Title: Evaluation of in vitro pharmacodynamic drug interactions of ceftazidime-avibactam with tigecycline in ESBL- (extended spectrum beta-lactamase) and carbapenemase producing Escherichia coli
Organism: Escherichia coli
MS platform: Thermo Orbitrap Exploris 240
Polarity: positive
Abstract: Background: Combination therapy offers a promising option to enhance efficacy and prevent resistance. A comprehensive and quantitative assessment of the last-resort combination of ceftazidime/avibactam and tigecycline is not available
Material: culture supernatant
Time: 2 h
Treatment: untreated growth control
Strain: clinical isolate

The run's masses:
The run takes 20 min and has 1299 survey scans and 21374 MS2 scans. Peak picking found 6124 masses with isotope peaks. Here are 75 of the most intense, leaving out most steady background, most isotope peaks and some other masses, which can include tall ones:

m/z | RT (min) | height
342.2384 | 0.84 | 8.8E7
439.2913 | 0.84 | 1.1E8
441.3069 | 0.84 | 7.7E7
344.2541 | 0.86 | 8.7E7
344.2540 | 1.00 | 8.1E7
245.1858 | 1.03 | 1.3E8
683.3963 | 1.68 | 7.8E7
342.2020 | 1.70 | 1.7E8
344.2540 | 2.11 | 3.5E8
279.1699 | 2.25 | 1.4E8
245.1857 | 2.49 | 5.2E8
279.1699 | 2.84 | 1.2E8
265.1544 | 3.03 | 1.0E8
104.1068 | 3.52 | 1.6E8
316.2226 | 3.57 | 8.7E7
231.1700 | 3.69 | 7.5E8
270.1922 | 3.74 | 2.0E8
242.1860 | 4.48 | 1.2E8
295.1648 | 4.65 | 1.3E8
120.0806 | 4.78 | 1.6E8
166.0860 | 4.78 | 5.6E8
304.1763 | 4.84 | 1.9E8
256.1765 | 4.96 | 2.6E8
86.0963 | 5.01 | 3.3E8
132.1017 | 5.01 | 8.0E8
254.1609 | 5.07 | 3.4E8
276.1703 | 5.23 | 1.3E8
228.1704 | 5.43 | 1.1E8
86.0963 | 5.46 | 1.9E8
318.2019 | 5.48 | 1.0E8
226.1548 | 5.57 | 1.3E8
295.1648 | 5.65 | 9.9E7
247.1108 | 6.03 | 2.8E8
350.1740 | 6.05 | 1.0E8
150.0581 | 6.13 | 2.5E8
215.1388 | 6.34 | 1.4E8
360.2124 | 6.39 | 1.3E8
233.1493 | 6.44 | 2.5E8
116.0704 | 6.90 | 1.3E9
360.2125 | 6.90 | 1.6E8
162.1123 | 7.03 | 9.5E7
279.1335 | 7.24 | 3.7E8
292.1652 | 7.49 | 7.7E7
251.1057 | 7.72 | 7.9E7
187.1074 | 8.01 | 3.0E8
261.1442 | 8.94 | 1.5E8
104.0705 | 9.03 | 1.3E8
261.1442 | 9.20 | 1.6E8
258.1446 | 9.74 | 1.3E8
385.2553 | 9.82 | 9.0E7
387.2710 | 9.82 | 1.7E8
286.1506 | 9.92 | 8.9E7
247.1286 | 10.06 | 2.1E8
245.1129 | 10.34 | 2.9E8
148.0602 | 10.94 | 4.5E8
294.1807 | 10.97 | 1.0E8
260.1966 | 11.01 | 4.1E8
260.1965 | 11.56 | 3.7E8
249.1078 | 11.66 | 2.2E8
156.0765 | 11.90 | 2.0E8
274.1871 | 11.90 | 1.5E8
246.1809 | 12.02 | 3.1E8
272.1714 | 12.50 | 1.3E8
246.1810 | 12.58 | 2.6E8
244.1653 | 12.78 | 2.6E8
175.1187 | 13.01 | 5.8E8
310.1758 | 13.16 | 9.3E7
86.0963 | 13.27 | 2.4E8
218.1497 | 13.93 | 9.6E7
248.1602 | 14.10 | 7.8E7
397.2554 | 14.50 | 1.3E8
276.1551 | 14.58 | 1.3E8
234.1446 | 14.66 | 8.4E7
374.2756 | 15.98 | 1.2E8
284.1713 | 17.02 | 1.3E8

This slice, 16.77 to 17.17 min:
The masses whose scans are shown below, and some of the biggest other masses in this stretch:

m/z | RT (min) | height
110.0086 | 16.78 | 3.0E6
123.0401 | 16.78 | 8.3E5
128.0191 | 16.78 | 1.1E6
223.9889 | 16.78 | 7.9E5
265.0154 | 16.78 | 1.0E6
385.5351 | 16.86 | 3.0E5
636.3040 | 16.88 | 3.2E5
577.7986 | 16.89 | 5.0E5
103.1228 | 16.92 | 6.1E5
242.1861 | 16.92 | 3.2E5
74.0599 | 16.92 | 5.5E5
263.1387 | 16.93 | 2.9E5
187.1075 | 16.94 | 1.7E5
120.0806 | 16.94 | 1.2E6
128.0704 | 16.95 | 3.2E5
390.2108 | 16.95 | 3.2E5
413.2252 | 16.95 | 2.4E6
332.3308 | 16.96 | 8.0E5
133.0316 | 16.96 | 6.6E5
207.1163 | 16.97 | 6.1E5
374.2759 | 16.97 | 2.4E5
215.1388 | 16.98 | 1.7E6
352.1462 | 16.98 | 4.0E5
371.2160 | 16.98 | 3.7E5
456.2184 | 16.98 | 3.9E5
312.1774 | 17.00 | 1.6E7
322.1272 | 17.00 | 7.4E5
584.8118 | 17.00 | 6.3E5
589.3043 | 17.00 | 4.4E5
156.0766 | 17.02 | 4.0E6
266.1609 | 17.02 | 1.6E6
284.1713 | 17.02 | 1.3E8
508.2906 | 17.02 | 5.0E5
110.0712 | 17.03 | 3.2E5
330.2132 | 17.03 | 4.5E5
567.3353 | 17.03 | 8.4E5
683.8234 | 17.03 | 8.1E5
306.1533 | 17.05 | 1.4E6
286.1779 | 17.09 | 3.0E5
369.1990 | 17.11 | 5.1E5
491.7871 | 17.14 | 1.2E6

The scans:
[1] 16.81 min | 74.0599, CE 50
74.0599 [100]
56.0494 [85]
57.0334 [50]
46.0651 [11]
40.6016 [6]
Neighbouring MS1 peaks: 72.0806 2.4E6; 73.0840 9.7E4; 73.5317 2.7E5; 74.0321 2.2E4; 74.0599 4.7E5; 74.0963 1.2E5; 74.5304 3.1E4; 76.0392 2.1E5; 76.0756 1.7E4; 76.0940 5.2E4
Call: C3H8NO+; most likely C3H7NO as [M+H]+. No structure assigned. Estimated probability 0.89.
Peak formulas, by exact mass: 74.0599 C3H8NO+ (precursor) | 57.0334 C3H5O+ loss of NH3 | 56.0494 C3H6N+ loss of H2O | 46.0651 C2H8N+ loss of CO
Structure candidates for C3H7NO [M+H]+, most likely first: Aminoacetone, CC(=O)CN 39% | Propanamide, CCC(N)=O 9% | 2-aminoprop-2-en-1-ol, C=C(N)CO 3% | other 49%

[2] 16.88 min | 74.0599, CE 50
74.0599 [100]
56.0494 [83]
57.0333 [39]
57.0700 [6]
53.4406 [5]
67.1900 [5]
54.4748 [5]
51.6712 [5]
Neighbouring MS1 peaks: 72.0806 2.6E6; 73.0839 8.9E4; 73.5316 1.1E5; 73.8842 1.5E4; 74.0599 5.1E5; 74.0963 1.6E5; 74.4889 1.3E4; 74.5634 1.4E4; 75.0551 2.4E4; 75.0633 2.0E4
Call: C3H8NO+; most likely C3H7NO as [M+H]+. No structure assigned. Estimated probability 0.92.
Peak formulas, by exact mass: 74.0599 C3H8NO+ (precursor) | 57.0333 C3H5O+ loss of NH3 | 56.0494 C3H6N+ loss of H2O
Structure candidates for C3H7NO [M+H]+, most likely first: Aminoacetone, CC(=O)CN 46% | other 54%

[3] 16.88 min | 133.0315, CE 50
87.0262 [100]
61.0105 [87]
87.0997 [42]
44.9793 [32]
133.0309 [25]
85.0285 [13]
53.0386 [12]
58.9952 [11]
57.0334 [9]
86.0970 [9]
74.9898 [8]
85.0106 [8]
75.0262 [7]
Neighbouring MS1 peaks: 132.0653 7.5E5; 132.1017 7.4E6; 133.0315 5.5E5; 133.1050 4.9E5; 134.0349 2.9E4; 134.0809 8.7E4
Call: C5H9O2S+; most likely C5H8O2S as [M+H]+. No structure assigned. Estimated probability 0.73. The spectrum may be mixed.
Peak formulas, by exact mass: 133.0309 C5H9O2S+ (precursor) | 87.0262 C4H7S+ loss of CH2O2 | 85.0285 C4H5O2+ loss of CH4S | 85.0106 C4H5S+ loss of CH4O2 | 75.0262 C3H7S+ loss of C2H2O2 | 74.9898 C2H3OS+ loss of C3H6O | 61.0105 C2H5S+ loss of C3H4O2 | 58.9952 C2H3S+ loss of C3H6O2 | 57.0334 C3H5O+ loss of C2H4OS | 53.0386 C4H5+ loss of CH4O2S | 44.9793 CHS+ loss of C4H8O2
Structure candidates for C5H8O2S [M+H]+, most likely first: 3-methylsulfanyloxolan-2-one, CSC1CCOC1=O 19% | other 81%

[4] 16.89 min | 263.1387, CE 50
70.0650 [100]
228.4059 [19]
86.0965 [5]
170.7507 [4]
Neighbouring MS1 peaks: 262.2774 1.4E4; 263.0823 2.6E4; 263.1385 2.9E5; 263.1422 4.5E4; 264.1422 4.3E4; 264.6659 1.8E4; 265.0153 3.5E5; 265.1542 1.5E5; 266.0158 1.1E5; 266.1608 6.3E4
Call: C14H19N2O3+; most likely C14H18N2O3 as [M+H]+. No structure assigned. Estimated probability 0.90.
Peak formulas, by exact mass: 86.0965 C5H12N+ | 70.0650 C4H8N+
Structure candidates for C14H18N2O3 [M+H]+, most likely first: Prolylyphenylalanine, O=C(O)C(Cc1ccccc1)NC(=O)C1CCCN1 30% | other 70%

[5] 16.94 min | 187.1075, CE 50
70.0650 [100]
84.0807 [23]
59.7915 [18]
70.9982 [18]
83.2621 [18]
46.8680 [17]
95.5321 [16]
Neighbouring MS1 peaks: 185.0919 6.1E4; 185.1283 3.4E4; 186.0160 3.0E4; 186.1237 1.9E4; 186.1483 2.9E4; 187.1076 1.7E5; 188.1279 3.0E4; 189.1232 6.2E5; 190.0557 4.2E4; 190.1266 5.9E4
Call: C8H15N2O3+; most likely C8H14N2O3 as [M+H]+. No structure assigned. Estimated probability 0.85. Likely class: Carboxylic acids and derivatives.
Peak formulas, by exact mass: 84.0807 C5H10N+ | 70.0650 C4H8N+
Structure candidates for C8H14N2O3 [M+H]+, most likely first: Alanyl-proline, CC(N)C(=O)N1CCCC1C(=O)O 23% | H-pro-ala-oh, CC(NC(=O)C1CCCN1)C(=O)O 3% | other 74%

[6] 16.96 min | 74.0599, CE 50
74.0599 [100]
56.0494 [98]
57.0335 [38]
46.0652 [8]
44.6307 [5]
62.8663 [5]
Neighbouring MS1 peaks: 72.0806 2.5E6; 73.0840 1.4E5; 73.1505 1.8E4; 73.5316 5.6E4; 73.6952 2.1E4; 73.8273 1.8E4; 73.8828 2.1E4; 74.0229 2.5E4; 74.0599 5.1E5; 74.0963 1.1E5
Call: C3H8NO+; most likely C3H7NO as [M+H]+. No structure assigned. Estimated probability 0.89.
Peak formulas, by exact mass: 74.0599 C3H8NO+ (precursor) | 57.0335 C3H5O+ loss of NH3 | 56.0494 C3H6N+ loss of H2O | 46.0652 C2H8N+ loss of CO
Structure candidates for C3H7NO [M+H]+, most likely first: Aminoacetone, CC(=O)CN 39% | Propanamide, CCC(N)=O 9% | 2-aminoprop-2-en-1-ol, C=C(N)CO 3% | other 49%

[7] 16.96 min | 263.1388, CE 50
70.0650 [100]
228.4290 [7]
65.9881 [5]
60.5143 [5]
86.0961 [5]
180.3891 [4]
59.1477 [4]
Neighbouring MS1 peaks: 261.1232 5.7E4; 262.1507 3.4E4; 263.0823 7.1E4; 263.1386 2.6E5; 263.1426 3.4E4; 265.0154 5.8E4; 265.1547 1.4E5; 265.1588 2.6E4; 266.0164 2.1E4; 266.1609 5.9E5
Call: Best ion formula, uncertain: C14H19N2O3+. Estimated probability 0.65.
Peak formulas, by exact mass: 86.0961 C5H12N+ | 70.0650 C4H8N+

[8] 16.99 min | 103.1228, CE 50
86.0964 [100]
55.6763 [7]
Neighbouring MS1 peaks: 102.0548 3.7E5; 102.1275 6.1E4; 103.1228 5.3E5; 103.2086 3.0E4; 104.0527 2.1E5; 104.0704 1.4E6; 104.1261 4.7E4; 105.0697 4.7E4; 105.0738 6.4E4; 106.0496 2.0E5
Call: [M+H]+ of C5H14N2, probably Cadaverine, NCCCCCN. Estimated probability 0.85. Likely class: Organonitrogen compounds. This scan alone may not settle the call.
Peak formulas, by exact mass: 86.0964 C5H12N+ loss of NH3
Structure candidates for C5H14N2 [M+H]+, most likely first: Cadaverine, NCCCCCN 85% | other 15%

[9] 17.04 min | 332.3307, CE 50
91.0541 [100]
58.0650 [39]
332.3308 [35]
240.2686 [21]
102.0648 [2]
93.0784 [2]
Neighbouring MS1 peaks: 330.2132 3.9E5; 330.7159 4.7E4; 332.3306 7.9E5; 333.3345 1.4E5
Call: Composition C23H42N+; not identified further. Estimated probability 1.00. Likely class: Benzene and substituted derivatives.
Peak formulas, by exact mass: 332.3308 C23H42N+ (precursor) | 240.2686 C16H34N+ loss of C7H8 | 91.0541 C7H7+ | 58.0650 C3H8N+

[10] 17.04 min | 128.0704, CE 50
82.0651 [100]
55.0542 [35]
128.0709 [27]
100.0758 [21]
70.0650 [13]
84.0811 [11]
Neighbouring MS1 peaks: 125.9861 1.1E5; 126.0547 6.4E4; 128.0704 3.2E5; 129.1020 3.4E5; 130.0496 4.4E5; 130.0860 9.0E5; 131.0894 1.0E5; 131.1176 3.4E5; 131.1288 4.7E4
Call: Composition C6H10NO2+; not identified further. Estimated probability 1.00.
Peak formulas, by exact mass: 128.0709 C6H10NO2+ (precursor) | 100.0758 C5H10NO+ loss of CO | 84.0811 C5H10N+ loss of CO2 | 82.0651 C5H8N+ loss of CH2O2 | 70.0650 C4H8N+ loss of C2H2O2 | 55.0542 C4H7+ loss of C2H3NO2
Structure candidates, most likely first: O=C(O)C1=NCCCC1 as [M+H]+ 31% | Isoguvacine, O=C(O)C1=CCNCC1 as [M+H]+ 7% | O=C(O)C1CCC(O)CN1 as [M+H-H2O]+ 4% | 4-Methylene-proline, C=C1CNC(C(=O)O)C1 as [M+H]+ 4% | other 54%

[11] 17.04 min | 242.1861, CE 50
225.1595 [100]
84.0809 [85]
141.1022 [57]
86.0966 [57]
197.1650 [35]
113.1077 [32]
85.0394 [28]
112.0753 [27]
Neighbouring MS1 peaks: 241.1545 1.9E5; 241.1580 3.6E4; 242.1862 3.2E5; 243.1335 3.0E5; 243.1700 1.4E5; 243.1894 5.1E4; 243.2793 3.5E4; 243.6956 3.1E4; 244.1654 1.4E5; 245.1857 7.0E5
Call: C12H24N3O2+; most likely C12H23N3O2 as [M+H]+. No structure assigned. Estimated probability 0.74.
Peak formulas, by exact mass: 225.1595 C12H21N2O2+ loss of NH3 | 197.1650 C11H21N2O+ loss of CH3NO | 141.1022 C7H13N2O+ | 113.1077 C6H13N2+ | 112.0753 C6H10NO+ | 86.0966 C5H12N+ | 85.0394 C3H5N2O+ | 84.0809 C5H10N+
Structure candidates for C12H23N3O2 [M+H]+, most likely first: 3-(4-aminobutyl)-6-(2-methylpropyl)piperazine-2,5-dione, CC(C)CC1NC(=O)C(CCCCN)NC1=O 34% | 3-(4-aminobutyl)-6-[(2S)-butan-2-yl]piperazine-2,5-dione, CCC(C)C1NC(=O)C(CCCCN)NC1=O (in silico) 12% | other 54%

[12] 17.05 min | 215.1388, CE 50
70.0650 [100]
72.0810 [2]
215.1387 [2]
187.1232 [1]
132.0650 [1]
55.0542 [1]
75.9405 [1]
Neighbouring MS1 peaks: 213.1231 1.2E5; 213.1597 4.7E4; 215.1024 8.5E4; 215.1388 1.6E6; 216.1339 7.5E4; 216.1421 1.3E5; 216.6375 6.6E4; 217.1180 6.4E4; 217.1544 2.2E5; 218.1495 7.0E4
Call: Likely H-Pro-Val-OH, CC(C)C(NC(=O)C1CCCN1)C(=O)O or a close isomer (C10H18N2O3, [M+H]+). Estimated probability 0.77. Likely class: Carboxylic acids and derivatives.
Peak formulas, by exact mass: 215.1387 C10H19N2O3+ (precursor) | 70.0650 C4H8N+

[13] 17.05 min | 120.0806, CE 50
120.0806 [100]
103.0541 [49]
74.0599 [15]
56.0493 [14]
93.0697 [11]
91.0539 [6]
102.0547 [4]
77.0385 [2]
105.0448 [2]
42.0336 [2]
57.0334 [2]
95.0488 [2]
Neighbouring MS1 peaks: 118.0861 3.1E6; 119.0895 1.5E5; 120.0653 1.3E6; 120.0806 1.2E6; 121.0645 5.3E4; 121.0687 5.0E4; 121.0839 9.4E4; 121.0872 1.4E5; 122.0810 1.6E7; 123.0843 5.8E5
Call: Composition C8H10N+; not identified further. Possibly formed in the source. Estimated probability 1.00.
Peak formulas, by exact mass: 120.0806 C8H10N+ (precursor) | 103.0541 C8H7+ loss of NH3 | 93.0697 C7H9+ loss of HCN | 91.0539 C7H7+ loss of CH3N | 77.0385 C6H5+ loss of C2H5N | 56.0493 C3H6N+ loss of C5H4

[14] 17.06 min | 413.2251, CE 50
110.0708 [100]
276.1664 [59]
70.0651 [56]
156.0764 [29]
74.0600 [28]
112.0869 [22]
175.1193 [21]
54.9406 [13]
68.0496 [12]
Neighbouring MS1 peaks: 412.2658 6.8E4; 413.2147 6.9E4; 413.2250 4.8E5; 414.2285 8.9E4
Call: Tentatively CC(O)C(N)C(=O)NC(CCCN=C(N)N)C(=O)NC(Cc1cnc[nH]1)C(=O)O or a related isomer (C16H28N8O5, [M+H]+). Estimated probability 0.54. Likely class: Polypeptides.
Peak formulas, by exact mass: 276.1664 C10H22N5O4+ | 175.1193 C6H15N4O2+ | 156.0764 C6H10N3O2+ | 112.0869 C5H10N3+ | 110.0708 C5H8N3+ | 74.0600 C3H8NO+ | 70.0651 C4H8N+ | 68.0496 C4H6N+

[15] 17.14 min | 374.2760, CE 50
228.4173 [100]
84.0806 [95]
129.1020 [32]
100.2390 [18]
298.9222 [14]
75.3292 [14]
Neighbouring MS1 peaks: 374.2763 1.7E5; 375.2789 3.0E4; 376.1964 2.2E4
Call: Best ion formula, uncertain: C17H36N5O4+. Some main peaks are unassigned, so the spectrum may be mixed.

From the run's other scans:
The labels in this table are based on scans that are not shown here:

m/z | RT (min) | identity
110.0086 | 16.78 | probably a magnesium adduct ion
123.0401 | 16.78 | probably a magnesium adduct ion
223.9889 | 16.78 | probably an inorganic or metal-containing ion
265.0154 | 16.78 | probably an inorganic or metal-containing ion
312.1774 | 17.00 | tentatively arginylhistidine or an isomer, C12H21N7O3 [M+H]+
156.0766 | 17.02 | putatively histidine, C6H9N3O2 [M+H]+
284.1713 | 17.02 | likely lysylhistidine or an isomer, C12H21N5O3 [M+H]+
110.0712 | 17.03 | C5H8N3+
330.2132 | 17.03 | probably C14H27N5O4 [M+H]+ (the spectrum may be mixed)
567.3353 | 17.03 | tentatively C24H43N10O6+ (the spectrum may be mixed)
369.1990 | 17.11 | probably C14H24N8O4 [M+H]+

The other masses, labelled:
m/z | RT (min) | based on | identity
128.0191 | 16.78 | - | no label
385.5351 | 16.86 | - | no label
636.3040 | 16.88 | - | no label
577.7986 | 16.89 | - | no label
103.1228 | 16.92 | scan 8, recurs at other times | likely Cadaverine, C5H14N2 [M+H]+ (perhaps background, or a peak's tail)
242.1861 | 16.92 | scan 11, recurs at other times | probably C12H23N3O2 [M+H]+ (perhaps background, or a peak's tail)
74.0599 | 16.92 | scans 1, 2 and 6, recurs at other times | probably C3H7NO [M+H]+ (perhaps background, or a peak's tail)
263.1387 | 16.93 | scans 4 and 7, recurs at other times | probably C14H18N2O3 [M+H]+ (perhaps background, or a peak's tail)
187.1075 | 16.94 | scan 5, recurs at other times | probably C8H14N2O3 [M+H]+ (perhaps background, or a peak's tail)
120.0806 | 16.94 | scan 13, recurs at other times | C8H10N+ (perhaps background, or a peak's tail)
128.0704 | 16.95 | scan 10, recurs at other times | C6H10NO2+ (perhaps background, or a peak's tail)
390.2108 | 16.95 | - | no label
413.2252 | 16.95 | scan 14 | tentatively CC(O)C(N)C(=O)NC(CCCN=C(N)N)C(=O)NC(Cc1cnc[nH]1)C(=O)O or an isomer, C16H28N8O5 [M+H]+
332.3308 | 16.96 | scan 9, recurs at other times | C23H42N+ (perhaps background, or a peak's tail)
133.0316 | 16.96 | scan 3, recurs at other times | probably C5H8O2S [M+H]+ (the spectrum may be mixed) (perhaps background, or a peak's tail)
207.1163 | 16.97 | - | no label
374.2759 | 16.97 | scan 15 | tentatively C17H36N5O4+ (the spectrum may be mixed)
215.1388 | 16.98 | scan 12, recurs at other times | likely H-Pro-Val-OH or an isomer, C10H18N2O3 [M+H]+ (perhaps background, or a peak's tail)
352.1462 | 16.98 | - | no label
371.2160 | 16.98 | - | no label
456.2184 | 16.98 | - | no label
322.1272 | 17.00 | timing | probably [M+K]+ of the molecule that gives 284.1713 (likely lysylhistidine or an isomer)
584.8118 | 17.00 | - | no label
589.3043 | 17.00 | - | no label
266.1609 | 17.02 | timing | probably [M+H-H2O]+ of the molecule that gives 284.1713 (likely lysylhistidine or an isomer)
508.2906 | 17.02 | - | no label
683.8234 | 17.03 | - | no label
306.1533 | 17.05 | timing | probably [M+Na]+ of the molecule that gives 284.1713 (likely lysylhistidine or an isomer)
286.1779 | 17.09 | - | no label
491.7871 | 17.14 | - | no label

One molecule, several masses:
- At 17.02 min, 4 masses probably come from one molecule, likely lysylhistidine or an isomer (C12H21N5O3): 284.1713 [M+H]+, 306.1533 [M+Na]+, 322.1272 [M+K]+ and 266.1609 [M+H-H2O]+.